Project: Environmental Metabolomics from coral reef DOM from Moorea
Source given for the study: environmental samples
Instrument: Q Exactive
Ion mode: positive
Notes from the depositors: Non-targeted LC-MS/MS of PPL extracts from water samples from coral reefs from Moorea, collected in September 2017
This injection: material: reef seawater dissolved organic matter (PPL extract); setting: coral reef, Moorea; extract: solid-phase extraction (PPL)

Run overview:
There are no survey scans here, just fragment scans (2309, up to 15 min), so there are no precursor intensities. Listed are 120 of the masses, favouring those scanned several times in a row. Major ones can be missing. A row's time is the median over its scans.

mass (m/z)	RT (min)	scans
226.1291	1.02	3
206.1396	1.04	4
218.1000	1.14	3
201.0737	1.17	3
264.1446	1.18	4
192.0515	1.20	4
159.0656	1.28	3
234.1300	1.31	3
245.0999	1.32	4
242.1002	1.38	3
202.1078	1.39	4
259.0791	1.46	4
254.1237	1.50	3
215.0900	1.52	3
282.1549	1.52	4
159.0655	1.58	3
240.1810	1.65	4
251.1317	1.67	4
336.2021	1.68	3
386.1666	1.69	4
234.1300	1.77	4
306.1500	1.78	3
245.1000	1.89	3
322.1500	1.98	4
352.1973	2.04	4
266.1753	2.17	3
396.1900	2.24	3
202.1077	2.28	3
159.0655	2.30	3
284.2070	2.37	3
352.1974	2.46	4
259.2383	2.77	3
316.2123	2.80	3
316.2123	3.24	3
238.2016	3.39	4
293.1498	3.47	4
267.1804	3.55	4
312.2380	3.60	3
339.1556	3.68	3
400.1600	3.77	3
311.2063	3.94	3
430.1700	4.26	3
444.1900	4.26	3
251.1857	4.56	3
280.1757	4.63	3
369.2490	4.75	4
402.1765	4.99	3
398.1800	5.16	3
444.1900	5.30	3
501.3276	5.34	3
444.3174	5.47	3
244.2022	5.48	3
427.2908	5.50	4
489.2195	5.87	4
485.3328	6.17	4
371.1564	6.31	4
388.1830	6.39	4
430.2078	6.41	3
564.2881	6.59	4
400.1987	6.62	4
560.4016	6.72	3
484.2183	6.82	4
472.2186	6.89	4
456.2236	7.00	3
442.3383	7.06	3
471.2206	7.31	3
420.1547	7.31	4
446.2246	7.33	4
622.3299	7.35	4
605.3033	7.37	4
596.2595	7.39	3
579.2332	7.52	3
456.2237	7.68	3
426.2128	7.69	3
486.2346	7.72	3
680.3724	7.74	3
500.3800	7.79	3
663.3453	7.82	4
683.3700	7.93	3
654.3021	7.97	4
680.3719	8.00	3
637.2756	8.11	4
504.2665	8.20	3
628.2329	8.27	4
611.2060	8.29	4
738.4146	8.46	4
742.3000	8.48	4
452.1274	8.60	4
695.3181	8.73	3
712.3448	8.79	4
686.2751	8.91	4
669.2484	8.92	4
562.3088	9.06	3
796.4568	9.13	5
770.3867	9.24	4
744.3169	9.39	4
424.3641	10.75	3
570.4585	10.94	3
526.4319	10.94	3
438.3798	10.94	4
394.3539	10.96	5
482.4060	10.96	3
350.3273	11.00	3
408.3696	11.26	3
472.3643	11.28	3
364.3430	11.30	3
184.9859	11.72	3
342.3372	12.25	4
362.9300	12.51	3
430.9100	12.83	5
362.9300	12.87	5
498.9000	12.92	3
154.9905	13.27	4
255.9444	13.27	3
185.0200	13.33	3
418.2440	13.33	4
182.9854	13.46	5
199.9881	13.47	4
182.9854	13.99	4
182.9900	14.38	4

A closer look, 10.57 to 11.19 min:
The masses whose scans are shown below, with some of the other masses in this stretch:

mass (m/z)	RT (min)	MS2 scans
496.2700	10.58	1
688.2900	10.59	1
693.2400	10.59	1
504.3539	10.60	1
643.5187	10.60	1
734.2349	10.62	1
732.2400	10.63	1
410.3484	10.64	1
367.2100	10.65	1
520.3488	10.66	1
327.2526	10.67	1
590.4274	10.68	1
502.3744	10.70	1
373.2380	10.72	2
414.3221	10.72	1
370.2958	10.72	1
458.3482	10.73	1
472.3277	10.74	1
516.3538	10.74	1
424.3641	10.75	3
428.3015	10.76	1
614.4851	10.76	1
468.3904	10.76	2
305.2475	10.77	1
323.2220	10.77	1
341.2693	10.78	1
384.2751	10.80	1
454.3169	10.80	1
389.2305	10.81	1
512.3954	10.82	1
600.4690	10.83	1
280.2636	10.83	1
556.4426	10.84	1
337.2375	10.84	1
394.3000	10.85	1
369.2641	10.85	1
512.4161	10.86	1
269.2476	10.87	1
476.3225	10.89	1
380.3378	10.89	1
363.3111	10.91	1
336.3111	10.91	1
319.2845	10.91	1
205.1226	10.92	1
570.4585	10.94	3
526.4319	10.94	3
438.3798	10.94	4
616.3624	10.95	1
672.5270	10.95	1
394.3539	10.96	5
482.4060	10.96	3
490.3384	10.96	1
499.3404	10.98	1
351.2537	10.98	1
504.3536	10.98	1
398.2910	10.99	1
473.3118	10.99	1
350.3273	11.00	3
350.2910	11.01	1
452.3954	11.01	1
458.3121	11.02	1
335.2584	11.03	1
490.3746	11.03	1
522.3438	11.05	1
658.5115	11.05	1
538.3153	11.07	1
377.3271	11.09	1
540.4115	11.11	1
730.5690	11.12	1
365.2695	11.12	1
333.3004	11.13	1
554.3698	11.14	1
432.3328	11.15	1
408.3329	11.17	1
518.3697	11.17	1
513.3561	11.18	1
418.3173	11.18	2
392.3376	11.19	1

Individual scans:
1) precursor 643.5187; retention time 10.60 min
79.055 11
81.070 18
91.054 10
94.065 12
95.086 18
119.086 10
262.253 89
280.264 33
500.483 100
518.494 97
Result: Ion C36H72N2O5P+, likely [M+H]+ of C36H71N2O5P; structure open.
Chance of each structure for C36H71N2O5P [M+H]+:
  0.46 CCCCCCCCCC=CCCC=CC(O)C(COP(=O)(O)CCN)NC(=O)CCCCCCCCCCCCCCC
  0.54 none of these
Fragment ions:
  518.494 = C34H64NO2+
  500.483 = C34H62NO+
  280.264 = C18H34NO+
  262.253 = C18H32N+
  119.086 = C9H11+
  95.086 = C7H11+
  94.065 = C6H8N+
  91.054 = C7H7+
  81.070 = C6H9+
  79.055 = C6H7+

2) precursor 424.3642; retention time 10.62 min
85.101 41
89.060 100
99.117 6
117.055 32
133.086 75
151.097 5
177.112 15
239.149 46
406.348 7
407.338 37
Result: Likely Laureth-5, CCCCCCCCCCCCOCCOCCOCCOCCOCCO or a close isomer (C22H46O6, [M+NH4]+). Class: Organooxygen compounds.
Fragment ions:
  407.338 = C22H47O6+ loss of NH3
  239.149 = C10H23O6+
  151.097 = C6H15O4+
  117.055 = C5H9O3+
  99.117 = C7H15+
  85.101 = C6H13+

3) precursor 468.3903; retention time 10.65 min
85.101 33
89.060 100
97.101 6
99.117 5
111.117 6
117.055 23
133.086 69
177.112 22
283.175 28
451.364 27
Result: Ion C24H54NO7+, likely [M+NH4]+ of C24H50O7; structure open. Class: Organooxygen compounds.
Chance of each structure for C24H50O7 [M+NH4]+:
  0.38 Hexaethylene glycol monododecyl ether, CCCCCCCCCCCCOCCOCCOCCOCCOCCOCCO
  0.05 CCCCCCCCCCC(C)OCCOCCOCCOCCOCCOCCO (in silico)
  0.57 none of these
Fragment ions:
  451.364 = C24H51O7+ loss of NH3
  283.175 = C12H27O7+
  117.055 = C5H9O3+
  111.117 = C8H15+
  99.117 = C7H15+
  97.101 = C7H13+
  85.101 = C6H13+

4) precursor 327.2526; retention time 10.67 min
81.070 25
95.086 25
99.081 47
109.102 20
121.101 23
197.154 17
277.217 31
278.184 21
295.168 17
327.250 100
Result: Ion C19H35O4+, likely [M+H]+ of C19H34O4; structure open.
Fragment ions:
  327.250 = C19H35O4+ precursor
  277.217 = C18H29O2+
  197.154 = C12H21O2+
  121.101 = C9H13+
  109.102 = C8H13+
  99.081 = C6H11O+
  95.086 = C7H11+
  81.070 = C6H9+

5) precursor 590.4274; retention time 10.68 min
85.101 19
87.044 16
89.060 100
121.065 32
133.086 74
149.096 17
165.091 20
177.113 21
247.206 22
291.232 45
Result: Tentatively CCCCCCCCCc1ccc(OCCOCCOCCOCCOCCOCCOCCOCCO)cc1 or a related isomer (C31H56O9, [M+NH4]+). Class: Phenol ethers.
Chance of each structure for C31H56O9 [M+NH4]+:
  0.30 CCCCCCCCCc1ccc(OCCOCCOCCOCCOCCOCCOCCOCCO)cc1
  0.20 CCCCCCC(C)(C)c1ccc(OCCOCCOCCOCCOCCOCCOCCOCCO)cc1
  0.50 none of these
Fragment ions:
  291.232 = C19H31O2+
  247.206 = C17H27O+
  165.091 = C10H13O2+
  149.096 = C10H13O+
  121.065 = C8H9O+
  87.044 = C4H7O2+
  85.101 = C6H13+

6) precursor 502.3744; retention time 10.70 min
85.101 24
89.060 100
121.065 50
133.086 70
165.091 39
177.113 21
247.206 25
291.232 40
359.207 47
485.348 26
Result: Ion C27H52NO7+, likely [M+NH4]+ of C27H48O7; structure open. Class: Benzene and substituted derivatives.
Chance of each structure for C27H48O7 [M+NH4]+:
  0.21 CCCCCCC(C)(C)c1ccc(OCCOCCOCCOCCOCCOCCO)cc1
  0.14 CCCCCCCCCc1ccc(OCCOCCOCCOCCOCCOCCO)cc1
  0.65 none of these
Fragment ions:
  485.348 = C27H49O7+ loss of NH3
  359.207 = C18H31O7+
  247.206 = C17H27O+
  165.091 = C10H13O2+
  121.065 = C8H9O+
  85.101 = C6H13+

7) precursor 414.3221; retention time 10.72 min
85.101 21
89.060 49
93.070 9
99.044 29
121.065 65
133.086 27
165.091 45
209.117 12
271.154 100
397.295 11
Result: Ion C23H44NO5+, likely [M+NH4]+ of C23H40O5; structure open.
Fragment ions:
  397.295 = C23H41O5+ loss of NH3
  271.154 = C14H23O5+
  209.117 = C12H17O3+
  165.091 = C10H13O2+
  121.065 = C8H9O+
  99.044 = C5H7O2+
  93.070 = C7H9+
  85.101 = C6H13+

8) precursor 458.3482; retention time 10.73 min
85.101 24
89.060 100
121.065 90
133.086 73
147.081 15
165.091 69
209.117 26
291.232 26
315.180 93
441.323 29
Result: Ion C25H48NO6+, likely [M+NH4]+ of C25H44O6; structure open. Class: Benzene and substituted derivatives.
Chance of each structure for C25H44O6 [M+NH4]+:
  0.28 CCCCCCC(C)(C)c1ccc(OCCOCCOCCOCCOCCO)cc1
  0.14 CCCCCCCCCc1ccc(OCCOCCOCCOCCOCCO)cc1
  0.58 none of these
Fragment ions:
  441.323 = C25H45O6+ loss of NH3
  315.180 = C16H27O6+
  209.117 = C12H17O3+
  165.091 = C10H13O2+
  147.081 = C10H11O+
  121.065 = C8H9O+
  85.101 = C6H13+

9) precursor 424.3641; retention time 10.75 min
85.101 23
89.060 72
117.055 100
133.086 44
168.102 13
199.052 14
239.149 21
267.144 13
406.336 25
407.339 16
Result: Likely Laureth-5, CCCCCCCCCCCCOCCOCCOCCOCCOCCO or a close isomer (C22H46O6, [M+NH4]+). Class: Organooxygen compounds.
Chance of each structure for C22H46O6 [M+NH4]+:
  0.45 Laureth-5, CCCCCCCCCCCCOCCOCCOCCOCCOCCO
  0.04 CCCCCCCC(C)CCCOCCOCCOCCOCCOCCO
  0.03 CCCCCCC(C)CCCCOCCOCCOCCOCCOCCO
  0.48 none of these
Fragment ions:
  407.339 = C22H47O6+ loss of NH3
  239.149 = C10H23O6+
  168.102 = C9H14NO2+
  117.055 = C5H9O3+
  85.101 = C6H13+

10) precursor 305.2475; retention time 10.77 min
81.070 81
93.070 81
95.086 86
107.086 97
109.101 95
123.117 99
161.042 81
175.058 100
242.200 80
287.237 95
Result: Ion formula C20H33O2+; adduct and structure open.
Fragment ions:
  287.237 = C20H31O+ loss of H2O
  123.117 = C9H15+
  109.101 = C8H13+
  107.086 = C8H11+
  95.086 = C7H11+
  93.070 = C7H9+
  81.070 = C6H9+

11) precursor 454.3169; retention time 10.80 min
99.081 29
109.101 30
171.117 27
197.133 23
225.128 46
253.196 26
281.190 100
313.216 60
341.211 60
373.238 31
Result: Ion C25H44NO6+, likely [M+NH4]+ of C25H40O6; structure open.
Chance of each structure for C25H40O6 [M+NH4]+:
  0.12 COC1CC2(OC)OC(OC)C3C(OC(C)=O)CC(C(C)=CCC=C(C)C)C3C2C1C
  0.88 none of these
Fragment ions:
  373.238 = C23H33O4+
  341.211 = C22H29O3+
  225.128 = C16H17O+
  197.133 = C15H17+
  171.117 = C13H15+
  109.101 = C8H13+
  99.081 = C6H11O+

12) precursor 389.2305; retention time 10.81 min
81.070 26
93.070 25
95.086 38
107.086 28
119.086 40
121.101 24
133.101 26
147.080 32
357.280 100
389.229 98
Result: Best ion formula, uncertain: C21H34NaO5+. This scan alone may not settle the call.
Fragment ions:
  389.229 = C21H34NaO5+ precursor
  147.080 = C10H11O+
  133.101 = C10H13+
  121.101 = C9H13+
  119.086 = C9H11+
  107.086 = C8H11+
  95.086 = C7H11+
  93.070 = C7H9+
  81.070 = C6H9+

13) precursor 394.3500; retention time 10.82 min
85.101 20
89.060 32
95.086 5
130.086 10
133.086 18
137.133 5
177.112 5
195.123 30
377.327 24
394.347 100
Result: Small ions: 137.133 C10H17+, 133.086 C6H13O3+, 130.086 C6H12NO2+, 95.086 C7H11+, 89.060 C4H9O2+, 85.101 C6H13+. Commonly read as 133.086 (polyethylene glycol unit), 89.060 (polyethylene glycol unit), though other structures fit. No formula scored well. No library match.

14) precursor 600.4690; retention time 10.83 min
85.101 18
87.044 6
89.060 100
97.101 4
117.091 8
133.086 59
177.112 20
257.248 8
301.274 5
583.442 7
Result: Tentatively CCCCCCCCCCOCC(C)OCC(C)OCCOCCOCCOCCOCCOCCOCCO or a related isomer (C30H62O10, [M+NH4]+). Class: Organooxygen compounds.
Fragment ions:
  583.442 = C30H63O10+ loss of NH3
  301.274 = C18H37O3+
  257.248 = C16H33O2+
  177.112 = C8H17O4+
  133.086 = C6H13O3+
  117.091 = C6H13O2+
  97.101 = C7H13+
  89.060 = C4H9O2+
  87.044 = C4H7O2+
  85.101 = C6H13+

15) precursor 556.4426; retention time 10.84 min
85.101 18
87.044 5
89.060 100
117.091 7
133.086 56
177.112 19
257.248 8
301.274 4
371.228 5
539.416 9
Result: Tentatively Octaethylene glycol monododecyl ether, CCCCCCCCCCCCOCCOCCOCCOCCOCCOCCOCCOCCO or a related isomer (C28H58O9, [M+NH4]+). Class: Organooxygen compounds.
Fragment ions:
  539.416 = C28H59O9+ loss of NH3
  371.228 = C16H35O9+
  301.274 = C18H37O3+
  257.248 = C16H33O2+
  177.112 = C8H17O4+
  133.086 = C6H13O3+
  117.091 = C6H13O2+
  89.060 = C4H9O2+
  87.044 = C4H7O2+
  85.101 = C6H13+

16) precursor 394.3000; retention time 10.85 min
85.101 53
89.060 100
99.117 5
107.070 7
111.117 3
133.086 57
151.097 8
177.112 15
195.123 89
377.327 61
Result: Small ions: 133.086 C6H13O3+, 107.070 C4H11O3+, 89.060 C4H9O2+, 85.101 C6H13+. Commonly read as 133.086 (polyethylene glycol unit), 89.060 (polyethylene glycol unit), though other structures fit. No formula scored well. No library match.

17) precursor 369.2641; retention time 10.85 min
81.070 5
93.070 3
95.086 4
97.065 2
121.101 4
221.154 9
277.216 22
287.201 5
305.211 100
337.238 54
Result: Ion C21H37O5+, likely [M+H]+ of C21H36O5; structure open.
Fragment ions:
  337.238 = C20H33O4+ loss of CH4O
  305.211 = C19H29O3+
  287.201 = C19H27O2+
  277.216 = C18H29O2+ loss of C3H8O3
  221.154 = C14H21O2+
  81.070 = C6H9+

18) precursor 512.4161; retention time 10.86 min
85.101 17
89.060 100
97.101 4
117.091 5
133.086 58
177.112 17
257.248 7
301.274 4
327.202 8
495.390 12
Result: Likely Dodecylheptaglycol, CCCCCCCCCCCCOCCOCCOCCOCCOCCOCCOCCO or a close isomer (C26H54O8, [M+NH4]+). Class: Organooxygen compounds.
Fragment ions:
  495.390 = C26H55O8+ loss of NH3
  327.202 = C14H31O8+
  257.248 = C16H33O2+
  177.112 = C8H17O4+
  133.086 = C6H13O3+
  117.091 = C6H13O2+
  97.101 = C7H13+
  89.060 = C4H9O2+
  85.101 = C6H13+

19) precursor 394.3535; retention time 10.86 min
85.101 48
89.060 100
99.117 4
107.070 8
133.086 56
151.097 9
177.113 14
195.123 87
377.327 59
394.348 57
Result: Mass differences fit NH3 to 377.327. Small ions: 151.097 C6H15O4+, 133.086 C6H13O3+, 107.070 C4H11O3+, 89.060 C4H9O2+, 85.101 C6H13+. Commonly read as 133.086 (polyethylene glycol unit), 89.060 (polyethylene glycol unit), though other structures fit. No formula scored well. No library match.

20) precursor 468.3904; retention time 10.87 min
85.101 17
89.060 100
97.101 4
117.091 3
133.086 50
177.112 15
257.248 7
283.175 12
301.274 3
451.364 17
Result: Ion C24H54NO7+, likely [M+NH4]+ of C24H50O7; structure open. Class: Organooxygen compounds.
Chance of each structure for C24H50O7 [M+NH4]+:
  0.38 Hexaethylene glycol monododecyl ether, CCCCCCCCCCCCOCCOCCOCCOCCOCCOCCO
  0.05 CCCCCCCCCCC(C)OCCOCCOCCOCCOCCOCCO (in silico)
  0.57 none of these
Fragment ions:
  451.364 = C24H51O7+ loss of NH3
  283.175 = C12H27O7+
  257.248 = C16H33O2+
  85.101 = C6H13+

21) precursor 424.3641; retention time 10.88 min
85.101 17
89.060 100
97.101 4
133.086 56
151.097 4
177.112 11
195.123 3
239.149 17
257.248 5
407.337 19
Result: Likely Laureth-5, CCCCCCCCCCCCOCCOCCOCCOCCOCCO or a close isomer (C22H46O6, [M+NH4]+).
Fragment ions:
  407.337 = C22H47O6+ loss of NH3
  239.149 = C10H23O6+
  151.097 = C6H15O4+
  97.101 = C7H13+
  85.101 = C6H13+

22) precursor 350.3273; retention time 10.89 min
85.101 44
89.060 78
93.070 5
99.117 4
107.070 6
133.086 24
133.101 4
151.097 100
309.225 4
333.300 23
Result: Tentatively 2-[2-(2-tridecoxyethoxy)ethoxy]ethanol, CCCCCCCCCCCCCOCCOCCOCCO or a related isomer (C19H40O4, [M+NH4]+). Class: Organooxygen compounds.
Fragment ions:
  333.300 = C19H41O4+ loss of NH3
  151.097 = C6H15O4+
  133.101 = C10H13+
  107.070 = C4H11O3+
  93.070 = C7H9+
  85.101 = C6H13+

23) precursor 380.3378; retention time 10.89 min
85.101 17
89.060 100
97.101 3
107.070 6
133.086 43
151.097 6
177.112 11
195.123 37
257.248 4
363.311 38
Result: Likely 3,6,9,12-Tetraoxatetracosan-1-ol, CCCCCCCCCCCCOCCOCCOCCOCCO or a close isomer (C20H42O5, [M+NH4]+). Class: Organooxygen compounds.
Fragment ions:
  363.311 = C20H43O5+ loss of NH3
  195.123 = C8H19O5+
  151.097 = C6H15O4+
  107.070 = C4H11O3+
  85.101 = C6H13+

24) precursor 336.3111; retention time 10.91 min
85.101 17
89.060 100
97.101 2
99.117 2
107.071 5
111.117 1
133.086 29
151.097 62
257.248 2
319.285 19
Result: Likely Triethylene Glycol Monododecyl Ether, CCCCCCCCCCCCOCCOCCOCCO or a close isomer (C18H38O4, [M+NH4]+). Class: Organooxygen compounds.
Fragment ions:
  319.285 = C18H39O4+ loss of NH3
  151.097 = C6H15O4+
  107.071 = C4H11O3+
  85.101 = C6H13+

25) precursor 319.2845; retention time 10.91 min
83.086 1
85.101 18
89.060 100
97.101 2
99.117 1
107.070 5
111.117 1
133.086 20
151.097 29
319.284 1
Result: Appears at about the same time as scan 24, and together they fit one molecule, C18H38O4, as [M+NH4]+ there and [M+H]+ here. [M+H]+, C18H38O4, CCCCCCCCCCCCOCCOCCOCCO, Triethylene Glycol Monododecyl Ether [level 2] Chain, branch and double-bond positions are not determined.
Fragment ions:
  319.284 = C18H39O4+ precursor
  151.097 = C6H15O4+
  111.117 = C8H15+
  107.070 = C4H11O3+
  99.117 = C7H15+
  97.101 = C7H13+
  85.101 = C6H13+

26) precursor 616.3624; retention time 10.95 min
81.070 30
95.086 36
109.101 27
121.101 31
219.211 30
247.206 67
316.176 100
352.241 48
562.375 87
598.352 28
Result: Mass differences fit H2O to 598.352. Small ions: 121.101 C9H13+, 109.101 C8H13+, 95.086 C7H11+, 81.070 C6H9+. No formula scored well. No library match.

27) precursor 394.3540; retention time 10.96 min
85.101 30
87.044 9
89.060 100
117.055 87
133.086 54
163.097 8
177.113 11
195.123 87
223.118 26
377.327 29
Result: Mass differences fit NH3 to 377.327. Small ions: 133.086 C6H13O3+, 117.055 C5H9O3+, 89.060 C4H9O2+, 87.044 C4H7O2+, 85.101 C6H13+. Commonly read as 133.086 (polyethylene glycol unit), 89.060 (polyethylene glycol unit), though other structures fit. No formula scored well. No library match.

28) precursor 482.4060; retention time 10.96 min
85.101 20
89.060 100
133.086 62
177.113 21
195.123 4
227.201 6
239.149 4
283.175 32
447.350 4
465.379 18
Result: Ion C25H56NO7+, likely [M+NH4]+ of C25H52O7; structure open.
Chance of each structure for C25H52O7 [M+NH4]+:
  0.27 CCCCCCCCCCCCCOCCOCCOCCOCCOCCOCCO
  0.08 CCCCCCCCCCCC(C)OCCOCCOCCOCCOCCOCCO (in silico)
  0.65 none of these
Fragment ions:
  465.379 = C25H53O7+ loss of NH3
  283.175 = C12H27O7+
  239.149 = C10H23O6+
  227.201 = C14H27O2+
  195.123 = C8H19O5+
  85.101 = C6H13+

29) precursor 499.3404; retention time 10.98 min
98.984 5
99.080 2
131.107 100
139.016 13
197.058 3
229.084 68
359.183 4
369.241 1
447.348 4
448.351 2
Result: Best ion formula, uncertain: C24H52O8P+.
Fragment ions:
  229.084 = C7H18O6P+
  139.016 = C3H8O4P+
  131.107 = C7H15O2+
  98.984 = H4O4P+

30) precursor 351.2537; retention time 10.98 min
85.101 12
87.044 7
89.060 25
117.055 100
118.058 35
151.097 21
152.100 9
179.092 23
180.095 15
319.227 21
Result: Best ion formula, uncertain: C21H35O4+.
Fragment ions:
  319.227 = C20H31O3+ loss of CH4O
  151.097 = C6H15O4+
  117.055 = C5H9O3+
  87.044 = C4H7O2+
  85.101 = C6H13+

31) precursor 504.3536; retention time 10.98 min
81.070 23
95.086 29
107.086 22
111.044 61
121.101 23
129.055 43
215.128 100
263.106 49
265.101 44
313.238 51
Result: Ion C26H50NO8+, likely [M+NH4]+ of C26H46O8; structure open.
Fragment ions:
  313.238 = C18H33O4+
  215.128 = C11H19O4+
  129.055 = C6H9O3+
  121.101 = C9H13+
  111.044 = C6H7O2+
  107.086 = C8H11+
  95.086 = C7H11+
  81.070 = C6H9+

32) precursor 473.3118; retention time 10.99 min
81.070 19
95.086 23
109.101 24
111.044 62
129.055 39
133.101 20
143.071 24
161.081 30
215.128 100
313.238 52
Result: Candidate ion formulas, none certain: C25H45O8+ 0.81. The first would be C25H44O8 as [M+H]+. Under C25H45O8+: fragments: 313.238 C18H33O4+, 215.128 C11H19O4+, 161.081 C7H13O4+, 143.071 C7H11O3+, 133.101 C10H13+, 129.055 C6H9O3+, 111.044 C6H7O2+, 109.101 C8H13+, 95.086 C7H11+, 81.070 C6H9+. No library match.

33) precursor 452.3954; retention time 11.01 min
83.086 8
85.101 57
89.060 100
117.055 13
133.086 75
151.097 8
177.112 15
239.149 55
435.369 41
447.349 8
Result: Tentatively CCCCCCCCCCCCCCOCCOCCOCCOCCOCCO or a related isomer (C24H50O6, [M+NH4]+). Class: Organooxygen compounds.
Fragment ions:
  435.369 = C24H51O6+ loss of NH3
  239.149 = C10H23O6+
  151.097 = C6H15O4+
  117.055 = C5H9O3+
  85.101 = C6H13+
  83.086 = C6H11+

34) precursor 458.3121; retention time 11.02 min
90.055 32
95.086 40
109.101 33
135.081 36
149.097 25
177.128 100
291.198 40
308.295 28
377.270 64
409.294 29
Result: Best ion formula, uncertain: C24H44NO7+.
Fragment ions:
  377.270 = C23H37O4+
  308.295 = C20H38NO+
  177.128 = C12H17O+
  149.097 = C10H13O+
  135.081 = C9H11O+
  109.101 = C8H13+
  95.086 = C7H11+
  90.055 = C3H8NO2+

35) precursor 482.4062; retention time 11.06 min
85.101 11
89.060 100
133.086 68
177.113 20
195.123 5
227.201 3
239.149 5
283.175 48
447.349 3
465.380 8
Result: Ion C25H56NO7+, likely [M+NH4]+ of C25H52O7; structure open. Class: Organooxygen compounds.
Chance of each structure for C25H52O7 [M+NH4]+:
  0.27 CCCCCCCCCCCCCOCCOCCOCCOCCOCCOCCO
  0.08 CCCCCCCCCCCC(C)OCCOCCOCCOCCOCCOCCO (in silico)
  0.65 none of these
Fragment ions:
  465.380 = C25H53O7+ loss of NH3
  283.175 = C12H27O7+
  239.149 = C10H23O6+
  195.123 = C8H19O5+
  85.101 = C6H13+

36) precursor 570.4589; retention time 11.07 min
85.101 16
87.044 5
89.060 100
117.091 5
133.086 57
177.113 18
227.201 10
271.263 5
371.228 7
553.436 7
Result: Tentatively CCCCCCCCCCCCCOCCOCCOCCOCCOCCOCCOCCOCCO or a related isomer (C29H60O9, [M+NH4]+). Class: Organooxygen compounds.
Chance of each structure for C29H60O9 [M+NH4]+:
  0.41 CCCCCCCCCCCCCOCCOCCOCCOCCOCCOCCOCCOCCO
  0.10 CC(C)CCCCCCCCCCOCCOCCOCCOCCOCCOCCOCCOCCO
  0.49 none of these
Fragment ions:
  371.228 = C16H35O9+
  271.263 = C17H35O2+
  227.201 = C14H27O2+
  177.113 = C8H17O4+
  133.086 = C6H13O3+
  117.091 = C6H13O2+
  89.060 = C4H9O2+
  87.044 = C4H7O2+
  85.101 = C6H13+

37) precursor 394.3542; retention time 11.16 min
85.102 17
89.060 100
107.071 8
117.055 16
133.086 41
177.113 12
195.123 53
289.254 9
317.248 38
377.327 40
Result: Mass differences fit NH3 to 377.327. Small ions: 133.086 C6H13O3+, 117.055 C5H9O3+, 107.071 C4H11O3+, 89.060 C4H9O2+, 85.102 C6H13+. Commonly read as 133.086 (polyethylene glycol unit), 89.060 (polyethylene glycol unit), though other structures fit. No formula scored well. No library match.

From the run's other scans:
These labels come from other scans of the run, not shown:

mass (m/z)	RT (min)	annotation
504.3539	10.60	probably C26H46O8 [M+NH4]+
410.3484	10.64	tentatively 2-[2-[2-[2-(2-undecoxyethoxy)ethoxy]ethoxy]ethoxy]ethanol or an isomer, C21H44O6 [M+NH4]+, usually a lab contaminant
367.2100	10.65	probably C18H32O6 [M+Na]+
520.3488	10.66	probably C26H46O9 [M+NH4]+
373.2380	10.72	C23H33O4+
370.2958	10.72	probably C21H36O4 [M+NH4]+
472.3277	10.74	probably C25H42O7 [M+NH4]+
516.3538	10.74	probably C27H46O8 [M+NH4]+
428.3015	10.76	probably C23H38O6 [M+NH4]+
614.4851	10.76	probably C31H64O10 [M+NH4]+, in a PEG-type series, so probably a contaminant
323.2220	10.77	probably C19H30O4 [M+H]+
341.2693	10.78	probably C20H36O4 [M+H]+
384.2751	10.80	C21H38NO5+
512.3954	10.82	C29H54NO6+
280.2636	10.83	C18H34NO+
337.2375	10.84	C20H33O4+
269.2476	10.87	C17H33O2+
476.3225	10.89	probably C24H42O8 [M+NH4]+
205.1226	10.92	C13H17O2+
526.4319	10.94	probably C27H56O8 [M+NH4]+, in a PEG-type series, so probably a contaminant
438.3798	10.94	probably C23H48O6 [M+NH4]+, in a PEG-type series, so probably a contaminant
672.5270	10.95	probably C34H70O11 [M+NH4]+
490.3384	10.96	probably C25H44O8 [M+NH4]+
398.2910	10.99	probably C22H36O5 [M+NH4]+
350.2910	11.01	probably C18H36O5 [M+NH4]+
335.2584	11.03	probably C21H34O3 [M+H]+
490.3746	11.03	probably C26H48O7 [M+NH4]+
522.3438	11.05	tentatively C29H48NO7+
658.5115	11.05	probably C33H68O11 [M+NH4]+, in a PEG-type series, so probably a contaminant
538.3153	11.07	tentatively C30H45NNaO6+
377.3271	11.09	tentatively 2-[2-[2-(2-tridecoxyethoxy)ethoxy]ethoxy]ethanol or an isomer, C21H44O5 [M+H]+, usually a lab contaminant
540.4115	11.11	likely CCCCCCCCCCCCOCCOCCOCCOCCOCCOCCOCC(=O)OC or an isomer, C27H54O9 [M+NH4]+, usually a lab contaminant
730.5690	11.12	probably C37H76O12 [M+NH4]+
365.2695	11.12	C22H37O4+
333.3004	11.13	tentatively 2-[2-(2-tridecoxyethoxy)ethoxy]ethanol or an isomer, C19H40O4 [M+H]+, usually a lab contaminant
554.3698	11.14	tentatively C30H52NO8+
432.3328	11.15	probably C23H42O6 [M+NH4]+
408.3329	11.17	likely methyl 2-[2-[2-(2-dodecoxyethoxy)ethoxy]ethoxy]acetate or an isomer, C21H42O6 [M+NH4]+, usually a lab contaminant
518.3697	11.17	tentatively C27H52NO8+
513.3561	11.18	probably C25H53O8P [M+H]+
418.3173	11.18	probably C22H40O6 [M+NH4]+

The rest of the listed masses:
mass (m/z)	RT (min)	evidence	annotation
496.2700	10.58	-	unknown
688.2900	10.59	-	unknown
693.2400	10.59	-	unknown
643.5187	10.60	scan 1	probably C36H71N2O5P [M+H]+
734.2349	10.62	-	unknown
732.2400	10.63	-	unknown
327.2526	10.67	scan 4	probably C19H34O4 [M+H]+
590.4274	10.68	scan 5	tentatively CCCCCCCCCc1ccc(OCCOCCOCCOCCOCCOCCOCCOCCO)cc1 or an isomer, C31H56O9 [M+NH4]+, usually a lab contaminant
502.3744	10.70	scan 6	probably C27H48O7 [M+NH4]+
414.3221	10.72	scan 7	probably C23H40O5 [M+NH4]+
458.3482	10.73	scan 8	probably C25H44O6 [M+NH4]+
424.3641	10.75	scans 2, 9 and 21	likely Laureth-5 or an isomer, C22H46O6 [M+NH4]+, usually a lab contaminant
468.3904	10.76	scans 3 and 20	probably C24H50O7 [M+NH4]+, in a PEG-type series, so probably a contaminant
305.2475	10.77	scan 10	C20H33O2+
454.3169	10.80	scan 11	probably C25H40O6 [M+NH4]+
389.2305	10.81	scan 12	tentatively C21H34NaO5+
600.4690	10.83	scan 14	tentatively CCCCCCCCCCOCC(C)OCC(C)OCCOCCOCCOCCOCCOCCOCCO or an isomer, C30H62O10 [M+NH4]+, usually a lab contaminant
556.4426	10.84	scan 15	tentatively Octaethylene glycol monododecyl ether or an isomer, C28H58O9 [M+NH4]+, usually a lab contaminant
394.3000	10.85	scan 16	unknown
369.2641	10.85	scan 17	probably C21H36O5 [M+H]+
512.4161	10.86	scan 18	likely Dodecylheptaglycol or an isomer, C26H54O8 [M+NH4]+, usually a lab contaminant
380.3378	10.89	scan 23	likely 3,6,9,12-Tetraoxatetracosan-1-ol or an isomer, C20H42O5 [M+NH4]+, usually a lab contaminant
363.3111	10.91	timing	probably [M+H]+ of the molecule that gives 380.3378 (likely 3,6,9,12-Tetraoxatetracosan-1-ol or an isomer), usually a lab contaminant
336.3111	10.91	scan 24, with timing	probably [M+NH4]+ of the molecule that gives 319.2845 (putatively Triethylene Glycol Monododecyl Ether or an isomer), usually a lab contaminant
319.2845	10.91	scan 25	putatively Triethylene Glycol Monododecyl Ether or an isomer, C18H38O4 [M+H]+, usually a lab contaminant
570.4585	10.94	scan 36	tentatively CCCCCCCCCCCCCOCCOCCOCCOCCOCCOCCOCCOCCO or an isomer, C29H60O9 [M+NH4]+, usually a lab contaminant
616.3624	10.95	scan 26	unknown
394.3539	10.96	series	likely a PEG-type polymer or detergent, one of a series 44.026 Da apart in neutral mass
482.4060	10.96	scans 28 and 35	probably C25H52O7 [M+NH4]+, in a PEG-type series, so probably a contaminant
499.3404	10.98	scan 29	tentatively C24H52O8P+
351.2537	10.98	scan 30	tentatively C21H35O4+
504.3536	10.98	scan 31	probably C26H46O8 [M+NH4]+
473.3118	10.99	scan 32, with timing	probably [M+H]+ of the molecule that gives 490.3384 (C25H44O8)
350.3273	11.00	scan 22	tentatively 2-[2-(2-tridecoxyethoxy)ethoxy]ethanol or an isomer, C19H40O4 [M+NH4]+, usually a lab contaminant
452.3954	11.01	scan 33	tentatively CCCCCCCCCCCCCCOCCOCCOCCOCCOCCO or an isomer, C24H50O6 [M+NH4]+, usually a lab contaminant
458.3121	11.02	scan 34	tentatively C24H44NO7+
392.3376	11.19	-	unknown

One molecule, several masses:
- At 10.89 min, 2 masses probably come from one molecule, likely 3,6,9,12-Tetraoxatetracosan-1-ol or an isomer (C20H42O5), usually a lab contaminant: 380.3378 [M+NH4]+ and 363.3111 [M+H]+.
- At 10.91 min, 2 masses probably come from one molecule, putatively Triethylene Glycol Monododecyl Ether or an isomer (C18H38O4), usually a lab contaminant: 319.2845 [M+H]+ and 336.3111 [M+NH4]+.
- At 10.96 min, 2 masses probably come from one molecule, C25H44O8: 490.3384 [M+NH4]+ and 473.3118 [M+H]+.